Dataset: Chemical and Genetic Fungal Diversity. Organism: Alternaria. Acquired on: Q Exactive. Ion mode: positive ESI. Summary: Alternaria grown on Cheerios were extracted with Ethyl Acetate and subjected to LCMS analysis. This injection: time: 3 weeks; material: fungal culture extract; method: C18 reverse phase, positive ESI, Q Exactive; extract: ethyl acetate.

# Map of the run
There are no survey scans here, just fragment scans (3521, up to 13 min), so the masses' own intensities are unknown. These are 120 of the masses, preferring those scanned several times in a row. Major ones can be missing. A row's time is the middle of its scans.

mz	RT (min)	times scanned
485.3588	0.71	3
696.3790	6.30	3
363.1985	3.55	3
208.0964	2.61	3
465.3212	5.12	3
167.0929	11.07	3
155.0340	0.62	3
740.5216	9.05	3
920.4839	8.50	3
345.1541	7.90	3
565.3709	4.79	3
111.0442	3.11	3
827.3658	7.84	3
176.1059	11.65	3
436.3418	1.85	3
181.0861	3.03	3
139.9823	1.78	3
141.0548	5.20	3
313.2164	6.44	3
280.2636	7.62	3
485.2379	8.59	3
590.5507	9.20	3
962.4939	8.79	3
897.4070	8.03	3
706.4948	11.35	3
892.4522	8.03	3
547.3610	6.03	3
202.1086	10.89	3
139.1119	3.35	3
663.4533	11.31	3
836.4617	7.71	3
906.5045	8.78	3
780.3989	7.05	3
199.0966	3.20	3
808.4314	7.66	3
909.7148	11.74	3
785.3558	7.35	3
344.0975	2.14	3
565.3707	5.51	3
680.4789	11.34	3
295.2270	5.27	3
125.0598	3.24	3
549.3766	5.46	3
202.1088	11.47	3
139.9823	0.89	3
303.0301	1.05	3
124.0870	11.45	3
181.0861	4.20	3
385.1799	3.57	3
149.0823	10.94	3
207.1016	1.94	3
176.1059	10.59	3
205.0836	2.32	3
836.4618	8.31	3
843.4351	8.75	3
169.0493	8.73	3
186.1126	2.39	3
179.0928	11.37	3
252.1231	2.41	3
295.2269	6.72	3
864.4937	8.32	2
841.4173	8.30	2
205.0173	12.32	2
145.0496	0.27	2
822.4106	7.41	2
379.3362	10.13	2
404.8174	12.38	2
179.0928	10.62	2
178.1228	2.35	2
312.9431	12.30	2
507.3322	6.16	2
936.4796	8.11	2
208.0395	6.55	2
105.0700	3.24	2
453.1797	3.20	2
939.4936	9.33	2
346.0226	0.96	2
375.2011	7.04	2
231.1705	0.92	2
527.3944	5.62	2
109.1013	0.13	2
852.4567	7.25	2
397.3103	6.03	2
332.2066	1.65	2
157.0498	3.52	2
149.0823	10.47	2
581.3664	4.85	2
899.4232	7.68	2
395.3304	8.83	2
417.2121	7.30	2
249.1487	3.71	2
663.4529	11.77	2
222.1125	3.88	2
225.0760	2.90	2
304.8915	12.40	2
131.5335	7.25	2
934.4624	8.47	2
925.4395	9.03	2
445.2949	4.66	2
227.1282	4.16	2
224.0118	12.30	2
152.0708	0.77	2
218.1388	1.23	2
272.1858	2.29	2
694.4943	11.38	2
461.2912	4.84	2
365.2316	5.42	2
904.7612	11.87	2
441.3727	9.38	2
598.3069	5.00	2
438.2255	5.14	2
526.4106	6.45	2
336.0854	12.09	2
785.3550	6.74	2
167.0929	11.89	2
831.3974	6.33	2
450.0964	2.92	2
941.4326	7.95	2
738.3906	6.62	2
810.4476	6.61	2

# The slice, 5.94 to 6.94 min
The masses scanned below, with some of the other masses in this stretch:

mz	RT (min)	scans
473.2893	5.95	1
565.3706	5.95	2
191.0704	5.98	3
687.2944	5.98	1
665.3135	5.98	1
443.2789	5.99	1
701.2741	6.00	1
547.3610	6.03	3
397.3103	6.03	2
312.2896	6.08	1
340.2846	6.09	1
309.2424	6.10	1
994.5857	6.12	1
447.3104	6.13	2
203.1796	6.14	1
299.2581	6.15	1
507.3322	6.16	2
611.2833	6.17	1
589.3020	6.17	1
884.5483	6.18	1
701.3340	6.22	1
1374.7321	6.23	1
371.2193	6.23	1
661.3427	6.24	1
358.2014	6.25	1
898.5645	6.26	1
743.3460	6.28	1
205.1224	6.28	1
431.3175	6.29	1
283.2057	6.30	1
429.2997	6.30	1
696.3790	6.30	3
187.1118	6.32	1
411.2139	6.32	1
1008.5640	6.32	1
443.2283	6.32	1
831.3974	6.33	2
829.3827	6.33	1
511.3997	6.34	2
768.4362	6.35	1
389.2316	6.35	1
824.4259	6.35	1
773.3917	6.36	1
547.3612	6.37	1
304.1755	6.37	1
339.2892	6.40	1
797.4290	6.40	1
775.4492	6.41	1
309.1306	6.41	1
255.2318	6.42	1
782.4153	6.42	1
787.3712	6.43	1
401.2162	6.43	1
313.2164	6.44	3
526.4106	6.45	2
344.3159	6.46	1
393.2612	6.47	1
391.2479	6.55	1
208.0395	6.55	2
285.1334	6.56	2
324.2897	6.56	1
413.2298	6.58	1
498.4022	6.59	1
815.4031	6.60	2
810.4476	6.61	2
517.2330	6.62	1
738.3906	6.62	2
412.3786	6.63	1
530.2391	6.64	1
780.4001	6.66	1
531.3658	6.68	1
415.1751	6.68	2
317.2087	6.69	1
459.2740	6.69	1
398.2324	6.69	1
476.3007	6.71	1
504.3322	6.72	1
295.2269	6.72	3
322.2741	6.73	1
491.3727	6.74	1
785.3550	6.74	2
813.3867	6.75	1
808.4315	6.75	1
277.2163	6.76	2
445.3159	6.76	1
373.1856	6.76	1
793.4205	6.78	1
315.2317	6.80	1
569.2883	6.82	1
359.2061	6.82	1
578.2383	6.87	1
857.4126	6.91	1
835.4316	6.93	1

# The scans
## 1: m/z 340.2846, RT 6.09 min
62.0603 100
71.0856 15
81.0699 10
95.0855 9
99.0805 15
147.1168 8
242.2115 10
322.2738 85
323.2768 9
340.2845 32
Likely formula C20H37NO3 ([M+H]+, ion C20H38NO3+). Estimated probability 0.93.
Fragment ions:
m/z 340.2845 C20H38NO3+ precursor
m/z 322.2738 C20H36NO2+ (loss of H2O)
m/z 242.2115 C14H28NO2+ (loss of C6H10O)
m/z 147.1168 C11H15+
m/z 99.0805 C6H11O+
m/z 95.0855 C7H11+
m/z 81.0699 C6H9+
m/z 71.0856 C5H11+
m/z 62.0603 C2H8NO+

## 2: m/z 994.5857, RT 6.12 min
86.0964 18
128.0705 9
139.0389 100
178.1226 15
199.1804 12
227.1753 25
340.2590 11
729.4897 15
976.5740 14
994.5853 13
Precursor loses H2O to 976.5740. Small ions: 139.0389 C7H7O3+, 128.0705 C6H10NO2+, 86.0964 C5H12N+.

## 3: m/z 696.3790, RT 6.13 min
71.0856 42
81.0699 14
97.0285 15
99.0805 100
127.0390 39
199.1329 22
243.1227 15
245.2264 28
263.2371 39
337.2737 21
Best ion formula, uncertain: C32H58NO15+. This scan alone may not settle the call. Estimated probability 0.61.
Fragment ions:
m/z 337.2737 C21H37O3+
m/z 263.2371 C18H31O+
m/z 245.2264 C18H29+
m/z 243.1227 C12H19O5+
m/z 199.1329 C11H19O3+
m/z 127.0390 C6H7O3+
m/z 99.0805 C6H11O+
m/z 97.0285 C5H5O2+
m/z 81.0699 C6H9+
m/z 71.0856 C5H11+

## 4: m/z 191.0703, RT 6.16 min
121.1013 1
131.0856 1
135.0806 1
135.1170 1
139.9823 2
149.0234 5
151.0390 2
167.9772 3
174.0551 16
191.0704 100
Reads as calcium adduct ion (CaC5H15N2O3+). Estimated probability 0.57.

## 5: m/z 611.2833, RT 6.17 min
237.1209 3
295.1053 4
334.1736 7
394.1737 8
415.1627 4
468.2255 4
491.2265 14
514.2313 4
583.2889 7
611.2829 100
Best ion formula, uncertain: C33H40N4NaO6+. Estimated probability 0.58.
Chance of each structure for C33H40N4O6 [M+Na]+:
CC(C)C1NC(=O)C2CCCN2C(=O)C(Cc2ccccc2)NC(=O)C(Cc2ccccc2)OC(=O)C2CCCN2C1=O (in silico): 0.13
other: 0.87
Fragment ions:
m/z 611.2829 C33H40N4NaO6+ precursor
m/z 583.2889 C32H40N4NaO5+ (loss of CO)
m/z 514.2313 C28H33N3NaO5+ (loss of C5H7NO)
m/z 491.2265 C25H32N4NaO5+
m/z 468.2255 C27H31N3NaO3+
m/z 394.1737 C20H25N3NaO4+
m/z 334.1736 C15H25N3NaO4+
m/z 295.1053 C15H16N2NaO3+
m/z 237.1209 C10H18N2NaO3+

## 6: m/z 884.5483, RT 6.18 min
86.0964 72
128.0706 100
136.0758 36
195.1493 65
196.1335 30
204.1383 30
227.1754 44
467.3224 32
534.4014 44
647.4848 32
Small ions: 136.0758 C8H10NO+, 128.0706 C6H10NO2+, 86.0964 C5H12N+.

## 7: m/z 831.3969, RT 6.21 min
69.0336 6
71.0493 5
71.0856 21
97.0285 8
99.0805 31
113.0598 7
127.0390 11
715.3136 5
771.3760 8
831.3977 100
Precursor loses C2H4O2 to 771.3760. Small ions: 127.0390 C6H7O3+, 113.0598 C6H9O2+, 99.0805 C6H11O+, 97.0285 C5H5O2+, 71.0856 C5H11+, 71.0493 C4H7O+, 69.0336 C4H5O+.

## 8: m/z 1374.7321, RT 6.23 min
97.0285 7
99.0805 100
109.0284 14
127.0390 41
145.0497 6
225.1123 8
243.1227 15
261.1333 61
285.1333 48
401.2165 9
Small ions: 145.0497 C6H9O4+, 127.0390 C6H7O3+, 109.0284 C6H5O2+, 99.0805 C6H11O+, 97.0285 C5H5O2+.

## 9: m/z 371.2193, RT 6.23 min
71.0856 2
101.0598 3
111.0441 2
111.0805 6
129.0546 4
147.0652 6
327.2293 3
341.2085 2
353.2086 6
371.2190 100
Likely formula C21H32O4 ([M+Na]+, ion C21H32NaO4+). Estimated probability 0.88.
Fragment ions:
m/z 371.2190 C21H32NaO4+ precursor
m/z 353.2086 C21H30NaO3+ (loss of H2O)
m/z 341.2085 C20H30NaO3+ (loss of CH2O)
m/z 327.2293 C20H32NaO2+ (loss of CO2)
m/z 147.0652 C6H11O4+
m/z 129.0546 C6H9O3+
m/z 111.0805 C7H11O+
m/z 111.0441 C6H7O2+
m/z 101.0598 C5H9O2+
m/z 71.0856 C5H11+

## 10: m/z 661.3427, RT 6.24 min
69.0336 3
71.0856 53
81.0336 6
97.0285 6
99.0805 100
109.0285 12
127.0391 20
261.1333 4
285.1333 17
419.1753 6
Formula candidates: C32H53O14+ 0.76. Under C32H53O14+: assigned product ions: 419.1753 C15H31O13+, 285.1333 C14H21O6+, 261.1333 C12H21O6+, 127.0391 C6H7O3+, 109.0285 C6H5O2+, 99.0805 C6H11O+, 97.0285 C5H5O2+, 81.0336 C5H5O+, 71.0856 C5H11+.

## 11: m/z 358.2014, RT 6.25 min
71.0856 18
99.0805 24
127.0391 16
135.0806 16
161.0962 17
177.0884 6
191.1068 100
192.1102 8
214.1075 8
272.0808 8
Likely Bisphenol A diglycidyl ether, CC(C)(c1ccc(OCC2CO2)cc1)c1ccc(OCC2CO2)cc1 or a close isomer (C21H24O4, [M+NH4]+). Estimated probability 0.85. Likely class: Benzene and substituted derivatives.
Chance of each structure for C21H24O4 [M+NH4]+:
Bisphenol A diglycidyl ether, CC(C)(c1ccc(OCC2CO2)cc1)c1ccc(OCC2CO2)cc1: 0.26
other: 0.74
Fragment ions:
m/z 214.1075 C10H16NO4+
m/z 191.1068 C12H15O2+
m/z 161.0962 C11H13O+
m/z 135.0806 C9H11O+
m/z 127.0391 C6H7O3+
m/z 99.0805 C6H11O+
m/z 71.0856 C5H11+

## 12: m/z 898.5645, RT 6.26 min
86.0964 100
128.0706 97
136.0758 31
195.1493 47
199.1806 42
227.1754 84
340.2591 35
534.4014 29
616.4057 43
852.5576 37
Precursor loses CH2O2 to 852.5576. Small ions: 136.0758 C8H10NO+, 128.0706 C6H10NO2+, 86.0964 C5H12N+.

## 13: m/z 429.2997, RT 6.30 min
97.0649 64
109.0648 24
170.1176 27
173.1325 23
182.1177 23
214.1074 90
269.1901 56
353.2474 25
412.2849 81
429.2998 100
Likely formula C27H40O4 ([M+H]+, ion C27H41O4+).

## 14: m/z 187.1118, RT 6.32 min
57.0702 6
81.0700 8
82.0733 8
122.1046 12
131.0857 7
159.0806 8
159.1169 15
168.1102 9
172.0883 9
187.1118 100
Best ion formula, uncertain: C13H15O+. Estimated probability 0.89.
Fragment ions:
m/z 187.1118 C13H15O+ precursor
m/z 172.0883 C12H12O+•
m/z 159.1169 C12H15+ (loss of CO)
m/z 159.0806 C11H11O+ (loss of C2H4)
m/z 131.0857 C10H11+ (loss of C3H4O)
m/z 81.0700 C6H9+
m/z 57.0702 C4H9+

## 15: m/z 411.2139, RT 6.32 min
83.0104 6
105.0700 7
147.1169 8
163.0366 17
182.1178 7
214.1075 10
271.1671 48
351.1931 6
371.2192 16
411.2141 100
Likely formula C23H32O5 ([M+Na]+, ion C23H32NaO5+). Estimated probability 0.90.
Chance of each structure for C23H32O5 [M+Na]+:
Tricycloalternarene b, CC(=O)OCC(C)=CCCC(C)C1=CCC2(C)OC3=C(CC12)C(=O)C(O)CC3: 0.11
other: 0.89
Fragment ions:
m/z 411.2141 C23H32NaO5+ precursor
m/z 351.1931 C21H28NaO3+ (loss of C2H4O2)
m/z 271.1671 C16H24NaO2+
m/z 163.0366 C7H8NaO3+
m/z 147.1169 C11H15+
m/z 105.0700 C8H9+
m/z 83.0104 C2H4NaO2+

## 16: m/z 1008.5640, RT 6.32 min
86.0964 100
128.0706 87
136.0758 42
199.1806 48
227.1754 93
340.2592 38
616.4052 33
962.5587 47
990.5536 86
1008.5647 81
Precursor loses H2O to 990.5536, CH2O2 to 962.5587. Small ions: 136.0758 C8H10NO+, 128.0706 C6H10NO2+, 86.0964 C5H12N+.

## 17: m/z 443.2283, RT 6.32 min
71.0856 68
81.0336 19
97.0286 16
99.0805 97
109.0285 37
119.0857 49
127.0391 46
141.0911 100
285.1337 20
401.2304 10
Best ion formula, uncertain: C22H35O9+. Estimated probability 0.81.
Fragment ions:
m/z 285.1337 C14H21O6+
m/z 141.0911 C8H13O2+
m/z 127.0391 C6H7O3+
m/z 119.0857 C9H11+
m/z 109.0285 C6H5O2+
m/z 99.0805 C6H11O+
m/z 97.0286 C5H5O2+
m/z 81.0336 C5H5O+
m/z 71.0856 C5H11+

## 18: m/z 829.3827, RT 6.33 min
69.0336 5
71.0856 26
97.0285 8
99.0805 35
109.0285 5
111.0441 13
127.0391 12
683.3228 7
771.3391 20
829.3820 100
Small ions: 127.0391 C6H7O3+, 111.0441 C6H7O2+, 109.0285 C6H5O2+, 99.0805 C6H11O+, 97.0285 C5H5O2+, 71.0856 C5H11+, 69.0336 C4H5O+.

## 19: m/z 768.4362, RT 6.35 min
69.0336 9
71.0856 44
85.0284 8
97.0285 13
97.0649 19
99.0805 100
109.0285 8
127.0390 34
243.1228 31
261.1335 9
Best ion formula, uncertain: C36H66NO16+. Estimated probability 0.56.
Fragment ions:
m/z 261.1335 C12H21O6+
m/z 243.1228 C12H19O5+
m/z 127.0390 C6H7O3+
m/z 109.0285 C6H5O2+
m/z 99.0805 C6H11O+
m/z 97.0649 C6H9O+
m/z 97.0285 C5H5O2+
m/z 85.0284 C4H5O2+
m/z 71.0856 C5H11+
m/z 69.0336 C4H5O+

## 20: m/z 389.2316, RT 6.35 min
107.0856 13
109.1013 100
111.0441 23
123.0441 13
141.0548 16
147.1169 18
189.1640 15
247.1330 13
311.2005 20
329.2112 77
Comes out with scan 15, and the two masses fit one molecule, C23H32O5, as [M+Na]+ there and [M+H]+ here. So this ion is probably C23H33O5+.
Chance of each structure for C23H32O5 [M+H]+:
Tricycloalternarene b, CC(=O)OCC(C)=CCCC(C)C1=CCC2(C)OC3=C(CC12)C(=O)C(O)CC3: 0.11
CC(=O)OC(C)(C)C=CCC(C)C1=CCC2(C)OC3=C(CC12)C(=O)C(O)CC3 (in silico): 0.04
CC(=O)OCC(C)=CCCC(C)C1=CCC2(C)OC3=C(CC12)C(=O)CCC3O (in silico): 0.04
other: 0.81
Fragment ions:
m/z 329.2112 C21H29O3+ (loss of C2H4O2)
m/z 311.2005 C21H27O2+ (loss of C2H6O3)
m/z 247.1330 C15H19O3+
m/z 189.1640 C14H21+
m/z 147.1169 C11H15+
m/z 141.0548 C7H9O3+
m/z 123.0441 C7H7O2+
m/z 111.0441 C6H7O2+
m/z 109.1013 C8H13+
m/z 107.0856 C8H11+

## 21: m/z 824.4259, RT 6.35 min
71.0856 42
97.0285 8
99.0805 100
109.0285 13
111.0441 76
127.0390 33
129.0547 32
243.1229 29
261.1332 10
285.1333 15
Small ions: 129.0547 C6H9O3+, 127.0390 C6H7O3+, 111.0441 C6H7O2+, 109.0285 C6H5O2+, 99.0805 C6H11O+, 97.0285 C5H5O2+, 71.0856 C5H11+.

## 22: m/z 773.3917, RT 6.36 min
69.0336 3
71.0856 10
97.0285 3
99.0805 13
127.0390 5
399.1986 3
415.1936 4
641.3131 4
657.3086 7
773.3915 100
Small ions: 127.0390 C6H7O3+, 99.0805 C6H11O+, 97.0285 C5H5O2+, 71.0856 C5H11+, 69.0336 C4H5O+.

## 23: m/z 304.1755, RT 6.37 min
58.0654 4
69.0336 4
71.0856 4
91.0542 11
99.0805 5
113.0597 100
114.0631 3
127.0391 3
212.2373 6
Tentatively C=C(C)C(=O)OCCOCCOCCOC(=O)C(=C)C or a related isomer (C14H22O6, [M+NH4]+). Estimated probability 0.52. Likely class: Carboxylic acids and derivatives.
Chance of each structure for C14H22O6 [M+NH4]+:
C=C(C)C(=O)OCCOCCOCCOC(=O)C(=C)C: 0.43
other: 0.57
Fragment ions:
m/z 113.0597 C6H9O2+
m/z 99.0805 C6H11O+
m/z 91.0542 C7H7+
m/z 71.0856 C5H11+
m/z 69.0336 C4H5O+

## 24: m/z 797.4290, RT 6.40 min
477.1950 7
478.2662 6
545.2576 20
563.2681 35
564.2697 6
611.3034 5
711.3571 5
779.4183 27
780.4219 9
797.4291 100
Precursor loses H2O to 779.4183.

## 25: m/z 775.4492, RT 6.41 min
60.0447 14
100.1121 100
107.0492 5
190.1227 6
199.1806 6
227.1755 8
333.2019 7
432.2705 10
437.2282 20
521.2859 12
Small ions: 107.0492 C7H7O+, 100.1121 C6H14N+, 60.0447 C2H6NO+.

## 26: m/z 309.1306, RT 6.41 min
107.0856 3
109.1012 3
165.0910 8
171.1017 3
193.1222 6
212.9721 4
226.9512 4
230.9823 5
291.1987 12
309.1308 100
Best ion formula, uncertain: C14H22NaO6+. This scan alone may not settle the call. Estimated probability 0.69.
Fragment ions:
m/z 309.1308 C14H22NaO6+ precursor
m/z 193.1222 C12H17O2+
m/z 171.1017 C9H15O3+
m/z 165.0910 C10H13O2+
m/z 109.1012 C8H13+
m/z 107.0856 C8H11+

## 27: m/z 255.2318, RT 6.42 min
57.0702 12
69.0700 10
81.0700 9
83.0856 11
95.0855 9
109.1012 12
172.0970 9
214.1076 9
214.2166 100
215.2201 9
The ion is C16H31O2+. Much of the strong signal is not assigned to this ion.

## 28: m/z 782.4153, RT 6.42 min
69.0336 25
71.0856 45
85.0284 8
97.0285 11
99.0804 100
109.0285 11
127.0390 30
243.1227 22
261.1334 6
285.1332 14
Best ion formula, uncertain: C36H64NO17+. Estimated probability 0.51.
Fragment ions:
m/z 285.1332 C14H21O6+
m/z 261.1334 C12H21O6+
m/z 243.1227 C12H19O5+
m/z 127.0390 C6H7O3+
m/z 109.0285 C6H5O2+
m/z 99.0804 C6H11O+
m/z 97.0285 C5H5O2+
m/z 85.0284 C4H5O2+
m/z 71.0856 C5H11+
m/z 69.0336 C4H5O+

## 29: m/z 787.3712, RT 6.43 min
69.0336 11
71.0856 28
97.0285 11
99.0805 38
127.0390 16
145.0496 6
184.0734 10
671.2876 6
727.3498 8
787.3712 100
Likely formula C36H60O17 ([M+Na]+, ion C36H60NaO17+). Estimated probability 0.81.
Fragment ions:
m/z 787.3712 C36H60NaO17+ precursor
m/z 727.3498 C34H56NaO15+ (loss of C2H4O2)
m/z 671.2876 C30H48NaO15+
m/z 145.0496 C6H9O4+
m/z 127.0390 C6H7O3+
m/z 99.0805 C6H11O+
m/z 97.0285 C5H5O2+
m/z 71.0856 C5H11+
m/z 69.0336 C4H5O+

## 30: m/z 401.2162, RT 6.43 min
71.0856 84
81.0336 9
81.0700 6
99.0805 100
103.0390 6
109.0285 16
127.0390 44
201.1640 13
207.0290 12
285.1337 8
Likely formula C20H32O8 ([M+H]+, ion C20H33O8+). Estimated probability 0.73.
Fragment ions:
m/z 285.1337 C14H21O6+
m/z 207.0290 C10H7O5+
m/z 201.1640 C15H21+
m/z 127.0390 C6H7O3+
m/z 109.0285 C6H5O2+
m/z 103.0390 C4H7O3+
m/z 99.0805 C6H11O+
m/z 81.0700 C6H9+
m/z 81.0336 C5H5O+
m/z 71.0856 C5H11+

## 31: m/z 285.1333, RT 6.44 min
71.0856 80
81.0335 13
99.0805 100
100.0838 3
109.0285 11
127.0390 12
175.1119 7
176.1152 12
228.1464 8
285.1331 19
Best ion formula, uncertain: C14H21O6+. Estimated probability 0.82.
Chance of each structure for C14H20O6 [M+H]+:
CC(=O)OC1COC2C1OC1OC3(CCCCC3)OC12: 0.13
other: 0.87
Fragment ions:
m/z 285.1331 C14H21O6+ precursor
m/z 175.1119 C12H15O+
m/z 127.0390 C6H7O3+
m/z 109.0285 C6H5O2+
m/z 99.0805 C6H11O+
m/z 81.0335 C5H5O+
m/z 71.0856 C5H11+

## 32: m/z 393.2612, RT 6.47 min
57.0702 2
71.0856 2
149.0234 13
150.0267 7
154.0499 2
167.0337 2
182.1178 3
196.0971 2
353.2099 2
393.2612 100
Best ion formula, uncertain: C21H38NaO5+. This scan alone may not settle the call.

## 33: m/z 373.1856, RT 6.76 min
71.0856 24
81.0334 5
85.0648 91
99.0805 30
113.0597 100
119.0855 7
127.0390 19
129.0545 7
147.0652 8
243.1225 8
The ion is C18H29O8+. Estimated probability 0.95.
Fragment ions:
m/z 243.1225 C12H19O5+
m/z 147.0652 C6H11O4+
m/z 129.0545 C6H9O3+
m/z 127.0390 C6H7O3+
m/z 119.0855 C9H11+
m/z 113.0597 C6H9O2+
m/z 99.0805 C6H11O+
m/z 85.0648 C5H9O+
m/z 81.0334 C5H5O+
m/z 71.0856 C5H11+

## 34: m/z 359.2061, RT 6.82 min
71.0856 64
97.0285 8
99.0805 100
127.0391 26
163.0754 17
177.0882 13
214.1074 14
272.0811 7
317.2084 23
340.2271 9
Likely formula C18H30O7 ([M+H]+, ion C18H31O7+). This scan alone may not settle the call. Estimated probability 0.73.
Fragment ions:
m/z 163.0754 C10H11O2+
m/z 127.0391 C6H7O3+
m/z 99.0805 C6H11O+
m/z 97.0285 C5H5O2+
m/z 71.0856 C5H11+

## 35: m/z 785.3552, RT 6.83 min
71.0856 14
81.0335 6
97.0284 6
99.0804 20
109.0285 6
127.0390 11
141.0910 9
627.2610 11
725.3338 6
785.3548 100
Best ion formula, uncertain: C36H58NaO17+. This scan alone may not settle the call. Estimated probability 0.70.
Fragment ions:
m/z 785.3548 C36H58NaO17+ precursor
m/z 725.3338 C34H54NaO15+ (loss of C2H4O2)
m/z 627.2610 C28H44NaO14+
m/z 141.0910 C8H13O2+
m/z 127.0390 C6H7O3+
m/z 109.0285 C6H5O2+
m/z 99.0804 C6H11O+
m/z 97.0284 C5H5O2+
m/z 81.0335 C5H5O+
m/z 71.0856 C5H11+

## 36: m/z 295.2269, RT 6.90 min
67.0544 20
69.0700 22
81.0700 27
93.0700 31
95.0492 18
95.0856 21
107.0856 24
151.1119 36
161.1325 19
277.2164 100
Tentatively the lipid FA 18:3;O (C18H30O3, [M+H]+). Estimated probability 0.56.
Fragment ions:
m/z 277.2164 C18H29O2+ (loss of H2O)
m/z 161.1325 C12H17+
m/z 151.1119 C10H15O+
m/z 107.0856 C8H11+
m/z 95.0856 C7H11+
m/z 95.0492 C6H7O+
m/z 93.0700 C7H9+
m/z 81.0700 C6H9+
m/z 69.0700 C5H9+
m/z 67.0544 C5H7+

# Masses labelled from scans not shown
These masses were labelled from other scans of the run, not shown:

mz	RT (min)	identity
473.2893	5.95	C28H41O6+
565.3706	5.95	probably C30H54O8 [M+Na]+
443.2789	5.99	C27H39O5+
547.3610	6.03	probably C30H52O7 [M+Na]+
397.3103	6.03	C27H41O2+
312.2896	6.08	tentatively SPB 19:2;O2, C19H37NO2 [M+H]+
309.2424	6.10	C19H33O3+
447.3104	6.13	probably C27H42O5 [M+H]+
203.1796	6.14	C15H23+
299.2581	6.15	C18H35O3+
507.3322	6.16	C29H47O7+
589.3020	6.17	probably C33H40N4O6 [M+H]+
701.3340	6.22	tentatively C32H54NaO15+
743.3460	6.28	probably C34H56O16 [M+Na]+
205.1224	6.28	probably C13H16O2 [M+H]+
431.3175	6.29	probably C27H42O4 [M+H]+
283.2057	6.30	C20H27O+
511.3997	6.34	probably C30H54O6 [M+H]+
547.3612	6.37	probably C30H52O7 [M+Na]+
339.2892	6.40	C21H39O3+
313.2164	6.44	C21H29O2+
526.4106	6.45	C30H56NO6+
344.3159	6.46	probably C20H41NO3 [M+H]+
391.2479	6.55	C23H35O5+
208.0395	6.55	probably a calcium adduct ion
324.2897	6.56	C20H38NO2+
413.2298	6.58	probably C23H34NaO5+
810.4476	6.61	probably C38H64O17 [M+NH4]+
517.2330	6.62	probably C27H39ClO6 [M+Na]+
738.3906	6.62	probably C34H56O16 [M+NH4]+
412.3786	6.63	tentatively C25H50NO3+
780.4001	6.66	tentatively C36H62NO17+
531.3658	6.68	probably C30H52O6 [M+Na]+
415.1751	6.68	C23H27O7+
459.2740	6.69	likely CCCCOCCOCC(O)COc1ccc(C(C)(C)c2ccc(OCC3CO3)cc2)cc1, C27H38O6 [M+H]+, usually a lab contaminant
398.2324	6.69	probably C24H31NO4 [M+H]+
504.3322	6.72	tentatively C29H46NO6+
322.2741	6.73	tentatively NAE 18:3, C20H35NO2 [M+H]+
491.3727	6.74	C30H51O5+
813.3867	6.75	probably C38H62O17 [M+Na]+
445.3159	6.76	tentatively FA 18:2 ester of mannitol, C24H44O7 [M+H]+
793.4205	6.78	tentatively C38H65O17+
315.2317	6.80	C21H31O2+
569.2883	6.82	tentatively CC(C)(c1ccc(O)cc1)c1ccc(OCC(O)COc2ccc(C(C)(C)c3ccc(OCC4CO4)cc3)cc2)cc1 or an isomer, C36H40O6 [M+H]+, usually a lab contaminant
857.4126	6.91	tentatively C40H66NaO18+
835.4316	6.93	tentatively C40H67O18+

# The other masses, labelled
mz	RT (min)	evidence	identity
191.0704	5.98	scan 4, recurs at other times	probably a calcium adduct ion (perhaps background, or a peak's tail)
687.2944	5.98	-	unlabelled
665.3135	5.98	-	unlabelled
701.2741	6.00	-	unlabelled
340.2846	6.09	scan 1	probably C20H37NO3 [M+H]+
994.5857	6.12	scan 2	unlabelled
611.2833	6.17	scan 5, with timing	probably [M+Na]+ of the molecule that gives 589.3020 (C33H40N4O6)
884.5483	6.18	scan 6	unlabelled
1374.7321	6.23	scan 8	unlabelled
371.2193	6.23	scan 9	probably C21H32O4 [M+Na]+
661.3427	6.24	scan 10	unlabelled
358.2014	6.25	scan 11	likely Bisphenol A diglycidyl ether or an isomer, C21H24O4 [M+NH4]+, usually a lab contaminant
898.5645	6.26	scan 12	unlabelled
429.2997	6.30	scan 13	probably C27H40O4 [M+H]+
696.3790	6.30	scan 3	tentatively C32H58NO15+
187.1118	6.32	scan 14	tentatively C13H15O+
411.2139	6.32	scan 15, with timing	probably [M+Na]+ of the molecule that gives 389.2316 (C23H32O5)
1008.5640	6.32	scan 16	unlabelled
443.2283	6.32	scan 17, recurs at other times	tentatively C22H35O9+ (perhaps background, or a peak's tail)
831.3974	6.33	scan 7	unlabelled
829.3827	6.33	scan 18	unlabelled
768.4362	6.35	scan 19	tentatively C36H66NO16+
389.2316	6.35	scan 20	probably C23H32O5 [M+H]+
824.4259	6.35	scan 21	unlabelled
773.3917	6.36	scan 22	unlabelled
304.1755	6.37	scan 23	tentatively C=C(C)C(=O)OCCOCCOCCOC(=O)C(=C)C or an isomer, C14H22O6 [M+NH4]+, usually a lab contaminant
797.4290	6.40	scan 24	unlabelled
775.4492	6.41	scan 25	unlabelled
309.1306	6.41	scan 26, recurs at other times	tentatively C14H22NaO6+ (perhaps background, or a peak's tail)
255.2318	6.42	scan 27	probably C16H31O2+ (the spectrum may be mixed)
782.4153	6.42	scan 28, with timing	probably [M+NH4]+ of the molecule that gives 787.3712 (C36H60O17)
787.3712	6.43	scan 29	probably C36H60O17 [M+Na]+
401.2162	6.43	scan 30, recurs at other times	probably C20H32O8 [M+H]+ (perhaps background, or a peak's tail)
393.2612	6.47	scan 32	tentatively C21H38NaO5+
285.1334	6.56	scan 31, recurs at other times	tentatively C14H21O6+ (perhaps background, or a peak's tail)
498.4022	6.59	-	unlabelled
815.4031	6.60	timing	probably [M+Na]+ of the molecule that gives 810.4476 (C38H64O17)
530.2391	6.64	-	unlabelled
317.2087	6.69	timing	probably [M+Na]+ of the molecule that gives 295.2269 (tentatively FA 18:3;O)
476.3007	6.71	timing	probably [M+NH4]+ of the molecule that gives 459.2740 (C27H38O6), usually a lab contaminant
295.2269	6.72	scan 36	tentatively FA 18:3;O, C18H30O3 [M+H]+
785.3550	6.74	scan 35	tentatively C36H58NaO17+
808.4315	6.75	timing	probably [M+NH4]+ of the molecule that gives 813.3867 (C38H62O17)
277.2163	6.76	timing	probably [M+H-H2O]+ of the molecule that gives 295.2269 (tentatively FA 18:3;O)
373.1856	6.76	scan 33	C18H29O8+
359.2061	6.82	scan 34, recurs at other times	probably C18H30O7 [M+H]+ (perhaps background, or a peak's tail)
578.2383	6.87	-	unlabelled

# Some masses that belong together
- At 6.17 min, 2 masses probably come from one molecule, C33H40N4O6: 589.3020 [M+H]+ and 611.2833 [M+Na]+.
- At 6.35 min, 2 masses probably come from one molecule, C23H32O5: 389.2316 [M+H]+ and 411.2139 [M+Na]+.
- At 6.43 min, 2 masses probably come from one molecule, C36H60O17: 787.3712 [M+Na]+ and 782.4153 [M+NH4]+.
- At 6.61 min, 2 masses probably come from one molecule, C38H64O17: 810.4476 [M+NH4]+ and 815.4031 [M+Na]+.
- At 6.69 min, 2 masses probably come from one molecule, likely CCCCOCCOCC(O)COc1ccc(C(C)(C)c2ccc(OCC3CO3)cc2)cc1 (C27H38O6), usually a lab contaminant: 459.2740 [M+H]+ and 476.3007 [M+NH4]+.
- At 6.72 min, 3 masses probably come from one molecule, tentatively FA 18:3;O (C18H30O3): 295.2269 [M+H]+, 317.2087 [M+Na]+ and 277.2163 [M+H-H2O]+.
- At 6.75 min, 2 masses probably come from one molecule, C38H62O17: 813.3867 [M+Na]+ and 808.4315 [M+NH4]+.